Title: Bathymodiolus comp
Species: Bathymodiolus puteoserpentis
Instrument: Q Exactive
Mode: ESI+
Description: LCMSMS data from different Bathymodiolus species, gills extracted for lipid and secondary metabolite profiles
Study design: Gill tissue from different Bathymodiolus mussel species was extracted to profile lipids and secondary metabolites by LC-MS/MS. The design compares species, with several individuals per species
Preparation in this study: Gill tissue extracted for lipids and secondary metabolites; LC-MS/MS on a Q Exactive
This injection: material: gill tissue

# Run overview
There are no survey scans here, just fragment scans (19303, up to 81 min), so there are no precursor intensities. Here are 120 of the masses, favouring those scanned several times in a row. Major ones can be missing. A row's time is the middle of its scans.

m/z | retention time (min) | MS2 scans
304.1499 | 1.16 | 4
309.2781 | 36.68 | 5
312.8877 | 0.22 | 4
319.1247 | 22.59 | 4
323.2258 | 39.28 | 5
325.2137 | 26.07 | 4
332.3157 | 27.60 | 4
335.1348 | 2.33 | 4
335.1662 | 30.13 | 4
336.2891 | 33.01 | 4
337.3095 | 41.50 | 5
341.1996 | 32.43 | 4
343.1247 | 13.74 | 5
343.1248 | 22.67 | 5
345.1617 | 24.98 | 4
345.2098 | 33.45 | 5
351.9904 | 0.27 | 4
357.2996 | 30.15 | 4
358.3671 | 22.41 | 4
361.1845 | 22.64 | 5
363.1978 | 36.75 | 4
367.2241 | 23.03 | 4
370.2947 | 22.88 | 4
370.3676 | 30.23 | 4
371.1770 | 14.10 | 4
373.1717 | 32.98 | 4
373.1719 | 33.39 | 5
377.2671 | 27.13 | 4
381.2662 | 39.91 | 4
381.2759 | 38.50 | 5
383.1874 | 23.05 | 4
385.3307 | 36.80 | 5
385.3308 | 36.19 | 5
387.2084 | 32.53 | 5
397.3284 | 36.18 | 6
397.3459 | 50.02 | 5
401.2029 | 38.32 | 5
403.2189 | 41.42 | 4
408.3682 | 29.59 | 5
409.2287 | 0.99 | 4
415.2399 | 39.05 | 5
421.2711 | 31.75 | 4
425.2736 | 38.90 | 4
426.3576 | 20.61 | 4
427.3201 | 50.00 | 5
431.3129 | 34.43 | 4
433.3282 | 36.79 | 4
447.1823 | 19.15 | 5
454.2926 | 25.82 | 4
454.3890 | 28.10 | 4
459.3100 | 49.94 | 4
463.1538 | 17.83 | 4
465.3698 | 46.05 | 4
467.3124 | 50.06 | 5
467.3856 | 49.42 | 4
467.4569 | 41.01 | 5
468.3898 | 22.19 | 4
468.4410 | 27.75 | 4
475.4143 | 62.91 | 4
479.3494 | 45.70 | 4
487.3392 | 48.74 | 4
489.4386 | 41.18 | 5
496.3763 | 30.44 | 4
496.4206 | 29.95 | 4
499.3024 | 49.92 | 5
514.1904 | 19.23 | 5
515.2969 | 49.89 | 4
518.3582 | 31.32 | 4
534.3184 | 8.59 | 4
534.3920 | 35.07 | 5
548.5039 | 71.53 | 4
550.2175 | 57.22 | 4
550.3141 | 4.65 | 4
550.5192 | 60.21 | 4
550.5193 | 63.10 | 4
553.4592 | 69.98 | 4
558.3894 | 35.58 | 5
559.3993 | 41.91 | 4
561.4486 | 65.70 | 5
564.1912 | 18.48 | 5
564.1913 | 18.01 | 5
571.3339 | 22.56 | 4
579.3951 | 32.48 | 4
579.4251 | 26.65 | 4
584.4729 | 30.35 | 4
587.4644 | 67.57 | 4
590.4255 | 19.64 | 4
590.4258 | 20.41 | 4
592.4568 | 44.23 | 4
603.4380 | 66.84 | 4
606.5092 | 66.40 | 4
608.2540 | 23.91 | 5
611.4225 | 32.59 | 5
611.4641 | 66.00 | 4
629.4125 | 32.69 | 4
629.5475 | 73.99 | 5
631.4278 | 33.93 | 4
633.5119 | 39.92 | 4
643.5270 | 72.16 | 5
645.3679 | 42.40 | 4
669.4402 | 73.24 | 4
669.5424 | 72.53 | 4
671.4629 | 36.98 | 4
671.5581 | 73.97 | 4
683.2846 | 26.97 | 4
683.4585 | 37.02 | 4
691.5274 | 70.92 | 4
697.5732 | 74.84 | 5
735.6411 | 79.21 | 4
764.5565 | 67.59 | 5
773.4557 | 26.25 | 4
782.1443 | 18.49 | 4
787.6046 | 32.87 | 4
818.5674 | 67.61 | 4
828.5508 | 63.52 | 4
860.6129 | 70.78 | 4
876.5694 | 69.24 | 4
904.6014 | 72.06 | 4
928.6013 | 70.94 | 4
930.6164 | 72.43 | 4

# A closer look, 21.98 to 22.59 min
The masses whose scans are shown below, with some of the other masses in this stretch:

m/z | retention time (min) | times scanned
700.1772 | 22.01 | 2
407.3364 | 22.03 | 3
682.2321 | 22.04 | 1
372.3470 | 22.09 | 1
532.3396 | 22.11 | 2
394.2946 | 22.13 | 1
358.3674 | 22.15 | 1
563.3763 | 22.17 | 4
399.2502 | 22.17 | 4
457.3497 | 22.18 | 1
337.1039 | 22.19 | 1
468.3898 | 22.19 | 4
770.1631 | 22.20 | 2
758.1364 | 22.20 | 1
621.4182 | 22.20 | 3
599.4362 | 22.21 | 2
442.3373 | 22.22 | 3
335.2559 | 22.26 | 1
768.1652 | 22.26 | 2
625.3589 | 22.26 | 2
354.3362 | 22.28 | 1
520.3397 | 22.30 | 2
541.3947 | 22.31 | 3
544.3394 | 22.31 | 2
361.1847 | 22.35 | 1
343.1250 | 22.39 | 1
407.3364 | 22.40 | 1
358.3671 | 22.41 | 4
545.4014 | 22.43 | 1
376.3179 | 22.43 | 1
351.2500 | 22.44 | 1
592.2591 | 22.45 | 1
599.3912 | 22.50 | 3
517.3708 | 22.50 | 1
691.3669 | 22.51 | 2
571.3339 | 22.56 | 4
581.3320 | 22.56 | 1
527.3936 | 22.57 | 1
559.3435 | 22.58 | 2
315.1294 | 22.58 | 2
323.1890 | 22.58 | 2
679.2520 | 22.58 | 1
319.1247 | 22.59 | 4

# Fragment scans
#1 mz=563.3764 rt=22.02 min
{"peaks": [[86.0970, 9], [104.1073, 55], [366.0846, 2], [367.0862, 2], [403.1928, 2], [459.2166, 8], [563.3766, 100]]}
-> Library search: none. No formula scored well. By mass alone: 104.1073 C5H14NO+, 86.0970 C5H12N+.

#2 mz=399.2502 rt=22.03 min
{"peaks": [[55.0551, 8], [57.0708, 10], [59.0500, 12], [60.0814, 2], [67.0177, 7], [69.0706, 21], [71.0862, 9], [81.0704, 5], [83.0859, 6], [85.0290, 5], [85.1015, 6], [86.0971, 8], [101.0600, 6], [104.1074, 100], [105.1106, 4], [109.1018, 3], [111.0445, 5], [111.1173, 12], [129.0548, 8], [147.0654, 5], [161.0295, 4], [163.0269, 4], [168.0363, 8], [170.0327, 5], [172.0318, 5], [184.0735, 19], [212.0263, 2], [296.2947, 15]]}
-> Ion formula probably C23H36NaO4+. Another ion of the same compound would help confirm this. Some main peaks are unassigned, so the spectrum may be mixed.

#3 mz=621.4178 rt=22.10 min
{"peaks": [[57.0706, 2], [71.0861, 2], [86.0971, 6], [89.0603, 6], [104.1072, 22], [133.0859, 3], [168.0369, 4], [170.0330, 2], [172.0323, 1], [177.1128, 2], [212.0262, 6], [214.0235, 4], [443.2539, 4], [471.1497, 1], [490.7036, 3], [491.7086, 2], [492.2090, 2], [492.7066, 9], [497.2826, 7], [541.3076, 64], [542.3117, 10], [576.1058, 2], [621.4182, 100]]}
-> The ion is C30H62NaO11+. Another ion of the same compound would help confirm this.

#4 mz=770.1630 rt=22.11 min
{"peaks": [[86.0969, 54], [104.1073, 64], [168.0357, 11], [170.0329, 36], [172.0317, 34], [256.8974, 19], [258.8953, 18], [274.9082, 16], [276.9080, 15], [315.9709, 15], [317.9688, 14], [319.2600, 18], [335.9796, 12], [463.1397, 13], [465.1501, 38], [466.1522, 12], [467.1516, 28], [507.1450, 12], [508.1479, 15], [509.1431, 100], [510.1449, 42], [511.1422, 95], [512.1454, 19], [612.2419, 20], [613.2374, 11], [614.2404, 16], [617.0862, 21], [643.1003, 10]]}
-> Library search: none. No formula scored well. By mass alone: 104.1073 C5H14NO+, 86.0969 C5H12N+.

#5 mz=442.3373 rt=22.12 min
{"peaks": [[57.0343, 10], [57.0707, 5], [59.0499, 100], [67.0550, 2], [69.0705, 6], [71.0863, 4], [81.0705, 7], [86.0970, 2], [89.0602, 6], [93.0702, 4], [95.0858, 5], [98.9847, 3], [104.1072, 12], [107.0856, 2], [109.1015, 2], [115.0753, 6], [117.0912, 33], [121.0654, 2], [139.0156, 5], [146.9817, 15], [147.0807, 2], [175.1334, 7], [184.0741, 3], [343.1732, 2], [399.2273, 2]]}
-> [M+NH4]+ of C21H44O8; probably PPG (7), CC(O)COC(C)COC(C)COC(C)COC(C)COC(C)COC(C)CO or a near isomer. Estimated probability 0.89.
Structure candidates for C21H44O8 [M+NH4]+, most likely first: PPG (7), CC(O)COC(C)COC(C)COC(C)COC(C)COC(C)COC(C)CO 0.32; CC(O)COCC(C)OCC(C)OCC(C)OCC(C)OCC(C)OCC(C)O 0.06; something else 0.62
Annotated peaks: 57.0343 C3H5O+; 57.0707 C4H9+; 59.0499 C3H7O+; 69.0705 C5H9+; 71.0863 C5H11+; 81.0705 C6H9+; 89.0602 C4H9O2+; 93.0702 C7H9+; 95.0858 C7H11+; 115.0753 C6H11O2+; 117.0912 C6H13O2+; 175.1334 C9H19O3+

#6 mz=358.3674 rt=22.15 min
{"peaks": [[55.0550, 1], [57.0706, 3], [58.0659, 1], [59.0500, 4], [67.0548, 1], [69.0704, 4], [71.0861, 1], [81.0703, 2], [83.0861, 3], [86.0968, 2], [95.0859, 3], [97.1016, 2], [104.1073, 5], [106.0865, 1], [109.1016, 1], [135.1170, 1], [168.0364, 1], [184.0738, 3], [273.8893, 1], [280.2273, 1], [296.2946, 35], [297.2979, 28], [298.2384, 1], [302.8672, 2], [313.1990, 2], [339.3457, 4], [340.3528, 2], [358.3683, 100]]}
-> The ion is C22H48NO2+. Estimated probability 0.92.
Annotated peaks: 57.0706 C4H9+; 59.0500 C3H7O+; 69.0704 C5H9+; 81.0703 C6H9+; 83.0861 C6H11+; 95.0859 C7H11+; 97.1016 C7H13+; 296.2946 C19H38NO+; 358.3683 C22H48NO2+ (precursor)

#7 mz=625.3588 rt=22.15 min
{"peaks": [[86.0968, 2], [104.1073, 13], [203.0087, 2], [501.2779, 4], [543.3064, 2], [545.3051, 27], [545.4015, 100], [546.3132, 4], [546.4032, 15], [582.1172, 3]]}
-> Ion formula probably C28H58NaO11S+.

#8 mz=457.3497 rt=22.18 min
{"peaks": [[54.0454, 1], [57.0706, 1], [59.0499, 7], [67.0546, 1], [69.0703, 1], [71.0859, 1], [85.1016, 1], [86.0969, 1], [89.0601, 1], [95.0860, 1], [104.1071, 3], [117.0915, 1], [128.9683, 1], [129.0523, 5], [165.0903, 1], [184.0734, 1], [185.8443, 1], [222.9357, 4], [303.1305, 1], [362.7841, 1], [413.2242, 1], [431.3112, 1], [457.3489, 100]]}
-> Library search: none. No formula scored well. By mass alone: 117.0915 C6H13O2+, 104.1071 C5H14NO+, 95.0860 C7H11+, 89.0601 C4H9O2+, 86.0969 C5H12N+, 85.1016 C6H13+, 71.0859 C5H11+, 69.0703 C5H9+, 67.0546 C5H7+, 59.0499 C3H7O+, 57.0706 C4H9+.

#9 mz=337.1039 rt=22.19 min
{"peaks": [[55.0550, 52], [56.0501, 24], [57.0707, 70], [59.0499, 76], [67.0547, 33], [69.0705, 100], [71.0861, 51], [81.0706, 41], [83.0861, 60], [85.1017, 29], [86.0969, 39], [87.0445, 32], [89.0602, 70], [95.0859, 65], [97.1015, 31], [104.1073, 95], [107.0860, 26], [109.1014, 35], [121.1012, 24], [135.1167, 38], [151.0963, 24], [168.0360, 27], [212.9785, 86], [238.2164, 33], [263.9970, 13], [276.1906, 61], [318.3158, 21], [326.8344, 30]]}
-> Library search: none. Ranked ion formulas (unconfirmed): C16H21N2O2S2+ 0.14. By mass alone: 135.1167 C10H15+, 121.1012 C9H13+, 109.1014 C8H13+, 107.0860 C8H11+, 104.1073 C5H14NO+, 97.1015 C7H13+, 95.0859 C7H11+, 89.0602 C4H9O2+, 87.0445 C4H7O2+, 86.0969 C5H12N+, 85.1017 C6H13+, 83.0861 C6H11+, 81.0706 C6H9+, 71.0861 C5H11+, 69.0705 C5H9+, 67.0547 C5H7+, 59.0499 C3H7O+, 56.0501 C3H6N+.

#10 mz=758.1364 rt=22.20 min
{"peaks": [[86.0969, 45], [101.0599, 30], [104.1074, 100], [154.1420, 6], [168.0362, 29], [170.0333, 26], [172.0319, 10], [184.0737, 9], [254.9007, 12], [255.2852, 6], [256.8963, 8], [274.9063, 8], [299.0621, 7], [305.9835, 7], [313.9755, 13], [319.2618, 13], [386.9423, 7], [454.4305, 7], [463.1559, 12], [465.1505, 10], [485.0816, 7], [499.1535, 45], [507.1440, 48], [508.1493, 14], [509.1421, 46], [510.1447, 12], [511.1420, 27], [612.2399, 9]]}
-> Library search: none. No formula scored well. By mass alone: 104.1074 C5H14NO+, 101.0599 C5H9O2+, 86.0969 C5H12N+.

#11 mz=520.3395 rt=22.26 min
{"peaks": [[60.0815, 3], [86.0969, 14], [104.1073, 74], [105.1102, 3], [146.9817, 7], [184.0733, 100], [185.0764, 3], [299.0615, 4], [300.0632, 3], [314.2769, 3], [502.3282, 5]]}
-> C26H51NO7P+; most likely C26H50NO7P as [M+H]+. No structure assigned. Estimated probability 0.95. Class: Glycerophospholipids.
Annotated peaks: 86.0969 C5H12N+; 104.1073 C5H14NO+; 184.0733 C5H15NO4P+

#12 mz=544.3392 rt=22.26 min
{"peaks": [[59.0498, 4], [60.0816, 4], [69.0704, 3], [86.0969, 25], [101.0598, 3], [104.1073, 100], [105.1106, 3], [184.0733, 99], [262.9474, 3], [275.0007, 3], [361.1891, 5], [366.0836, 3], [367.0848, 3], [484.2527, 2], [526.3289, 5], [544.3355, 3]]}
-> Fragments are those of a lysophosphatidylcholine. Mass fits LPC 20:4, C28H50NO7P, as [M+H]+.
Annotated peaks: 60.0816 C3H10N+; 86.0969 C5H12N+; 104.1073 C5H14NO+; 184.0733 C5H15NO4P+; 526.3289 C28H49NO6P+ (loss of H2O); 544.3355 C28H51NO7P+ (precursor)

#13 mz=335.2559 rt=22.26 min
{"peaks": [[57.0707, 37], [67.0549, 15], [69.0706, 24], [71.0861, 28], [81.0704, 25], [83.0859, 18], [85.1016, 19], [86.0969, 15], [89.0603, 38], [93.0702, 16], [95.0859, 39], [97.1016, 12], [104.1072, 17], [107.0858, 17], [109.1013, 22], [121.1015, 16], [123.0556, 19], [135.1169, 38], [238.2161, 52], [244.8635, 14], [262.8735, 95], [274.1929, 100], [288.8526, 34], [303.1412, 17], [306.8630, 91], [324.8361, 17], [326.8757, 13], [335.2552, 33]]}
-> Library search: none. No formula scored well. By mass alone: 135.1169 C10H15+, 123.0556 C6H7N2O+, 121.1015 C9H13+, 109.1013 C8H13+, 107.0858 C8H11+, 104.1072 C5H14NO+, 97.1016 C7H13+, 95.0859 C7H11+, 93.0702 C7H9+, 89.0603 C4H9O2+, 86.0969 C5H12N+, 85.1016 C6H13+, 83.0859 C6H11+, 81.0704 C6H9+, 71.0861 C5H11+, 69.0706 C5H9+, 67.0549 C5H7+.

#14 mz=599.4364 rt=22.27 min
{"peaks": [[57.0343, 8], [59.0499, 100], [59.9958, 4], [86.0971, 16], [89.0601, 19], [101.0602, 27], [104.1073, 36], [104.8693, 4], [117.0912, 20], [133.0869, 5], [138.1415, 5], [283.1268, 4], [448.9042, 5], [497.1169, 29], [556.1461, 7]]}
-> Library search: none. No formula scored well. By mass alone: 117.0912 C6H13O2+, 104.1073 C5H14NO+, 101.0602 C5H9O2+, 89.0601 C4H9O2+, 86.0971 C5H12N+.

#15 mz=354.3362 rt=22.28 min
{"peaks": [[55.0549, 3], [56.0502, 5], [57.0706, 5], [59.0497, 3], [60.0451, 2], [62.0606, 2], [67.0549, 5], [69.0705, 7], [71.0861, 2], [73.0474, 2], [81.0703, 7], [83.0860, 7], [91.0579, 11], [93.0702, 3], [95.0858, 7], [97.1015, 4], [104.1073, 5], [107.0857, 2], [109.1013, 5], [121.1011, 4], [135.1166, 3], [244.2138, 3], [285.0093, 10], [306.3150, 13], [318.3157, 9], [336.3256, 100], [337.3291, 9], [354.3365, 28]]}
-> The ion is C22H44NO2+.

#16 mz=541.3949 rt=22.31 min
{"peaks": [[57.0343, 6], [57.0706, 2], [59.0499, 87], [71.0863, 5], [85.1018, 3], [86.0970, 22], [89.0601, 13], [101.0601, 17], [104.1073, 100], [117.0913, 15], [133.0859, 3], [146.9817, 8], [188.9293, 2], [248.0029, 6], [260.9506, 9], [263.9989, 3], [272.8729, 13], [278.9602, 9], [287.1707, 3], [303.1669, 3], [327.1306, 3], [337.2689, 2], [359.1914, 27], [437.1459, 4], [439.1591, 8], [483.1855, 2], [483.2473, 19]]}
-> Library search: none. No formula scored well. By mass alone: 117.0913 C6H13O2+, 104.1073 C5H14NO+, 101.0601 C5H9O2+, 89.0601 C4H9O2+, 86.0970 C5H12N+, 71.0863 C5H11+.

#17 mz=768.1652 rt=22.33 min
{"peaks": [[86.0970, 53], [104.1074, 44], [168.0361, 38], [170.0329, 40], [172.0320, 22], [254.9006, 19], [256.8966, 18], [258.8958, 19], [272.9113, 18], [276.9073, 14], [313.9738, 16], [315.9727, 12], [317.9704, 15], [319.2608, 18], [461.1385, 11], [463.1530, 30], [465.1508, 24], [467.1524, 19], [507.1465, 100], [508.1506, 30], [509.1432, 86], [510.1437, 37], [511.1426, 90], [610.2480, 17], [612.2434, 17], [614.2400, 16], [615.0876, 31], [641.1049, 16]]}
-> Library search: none. No formula scored well. By mass alone: 104.1074 C5H14NO+, 86.0970 C5H12N+.

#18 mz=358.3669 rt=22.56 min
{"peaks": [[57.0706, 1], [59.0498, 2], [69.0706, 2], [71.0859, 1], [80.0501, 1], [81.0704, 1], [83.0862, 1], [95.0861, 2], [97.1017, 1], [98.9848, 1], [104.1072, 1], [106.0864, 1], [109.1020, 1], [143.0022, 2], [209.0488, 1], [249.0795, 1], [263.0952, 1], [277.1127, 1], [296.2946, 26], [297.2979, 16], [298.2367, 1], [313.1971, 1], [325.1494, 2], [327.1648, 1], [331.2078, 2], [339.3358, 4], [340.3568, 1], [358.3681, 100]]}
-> The ion is C22H48NO2+. Estimated probability 0.92.
Annotated peaks: 59.0498 C3H7O+; 69.0706 C5H9+; 81.0704 C6H9+; 95.0861 C7H11+; 296.2946 C19H38NO+; 358.3681 C22H48NO2+ (precursor)

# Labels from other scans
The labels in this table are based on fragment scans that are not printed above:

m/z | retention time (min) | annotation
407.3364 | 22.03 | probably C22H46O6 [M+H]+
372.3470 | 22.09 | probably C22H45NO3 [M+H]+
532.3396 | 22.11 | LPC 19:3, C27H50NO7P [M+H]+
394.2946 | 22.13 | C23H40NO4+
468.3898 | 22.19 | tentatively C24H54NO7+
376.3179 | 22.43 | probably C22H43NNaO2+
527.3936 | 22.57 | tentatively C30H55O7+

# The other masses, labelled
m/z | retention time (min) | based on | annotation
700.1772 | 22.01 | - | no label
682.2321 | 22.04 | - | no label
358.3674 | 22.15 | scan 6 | C22H48NO2+
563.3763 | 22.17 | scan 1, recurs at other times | no label (perhaps background, or a peak's tail)
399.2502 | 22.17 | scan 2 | tentatively C23H36NaO4+ (the spectrum may be mixed)
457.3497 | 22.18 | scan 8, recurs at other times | no label (perhaps background, or a peak's tail)
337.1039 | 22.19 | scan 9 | no label
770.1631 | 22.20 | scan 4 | no label
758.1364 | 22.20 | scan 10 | no label
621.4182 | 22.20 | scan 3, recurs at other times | probably C30H62NaO11+ (perhaps background, or a peak's tail)
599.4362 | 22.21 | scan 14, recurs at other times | no label (perhaps background, or a peak's tail)
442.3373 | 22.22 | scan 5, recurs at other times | likely PPG (7) or an isomer, C21H44O8 [M+NH4]+, usually a lab contaminant (perhaps background, or a peak's tail)
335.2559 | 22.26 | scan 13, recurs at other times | no label (perhaps background, or a peak's tail)
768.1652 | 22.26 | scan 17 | no label
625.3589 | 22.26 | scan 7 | tentatively C28H58NaO11S+, in a PEG-type series, so probably a contaminant
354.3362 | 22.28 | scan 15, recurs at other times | probably C22H44NO2+ (perhaps background, or a peak's tail)
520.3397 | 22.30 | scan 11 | probably C26H50NO7P [M+H]+
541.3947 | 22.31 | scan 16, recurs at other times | no label (perhaps background, or a peak's tail)
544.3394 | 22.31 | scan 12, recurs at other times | LPC 20:4, C28H50NO7P [M+H]+ (perhaps background, or a peak's tail)
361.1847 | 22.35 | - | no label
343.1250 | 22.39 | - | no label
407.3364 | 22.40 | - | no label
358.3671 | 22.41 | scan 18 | C22H48NO2+
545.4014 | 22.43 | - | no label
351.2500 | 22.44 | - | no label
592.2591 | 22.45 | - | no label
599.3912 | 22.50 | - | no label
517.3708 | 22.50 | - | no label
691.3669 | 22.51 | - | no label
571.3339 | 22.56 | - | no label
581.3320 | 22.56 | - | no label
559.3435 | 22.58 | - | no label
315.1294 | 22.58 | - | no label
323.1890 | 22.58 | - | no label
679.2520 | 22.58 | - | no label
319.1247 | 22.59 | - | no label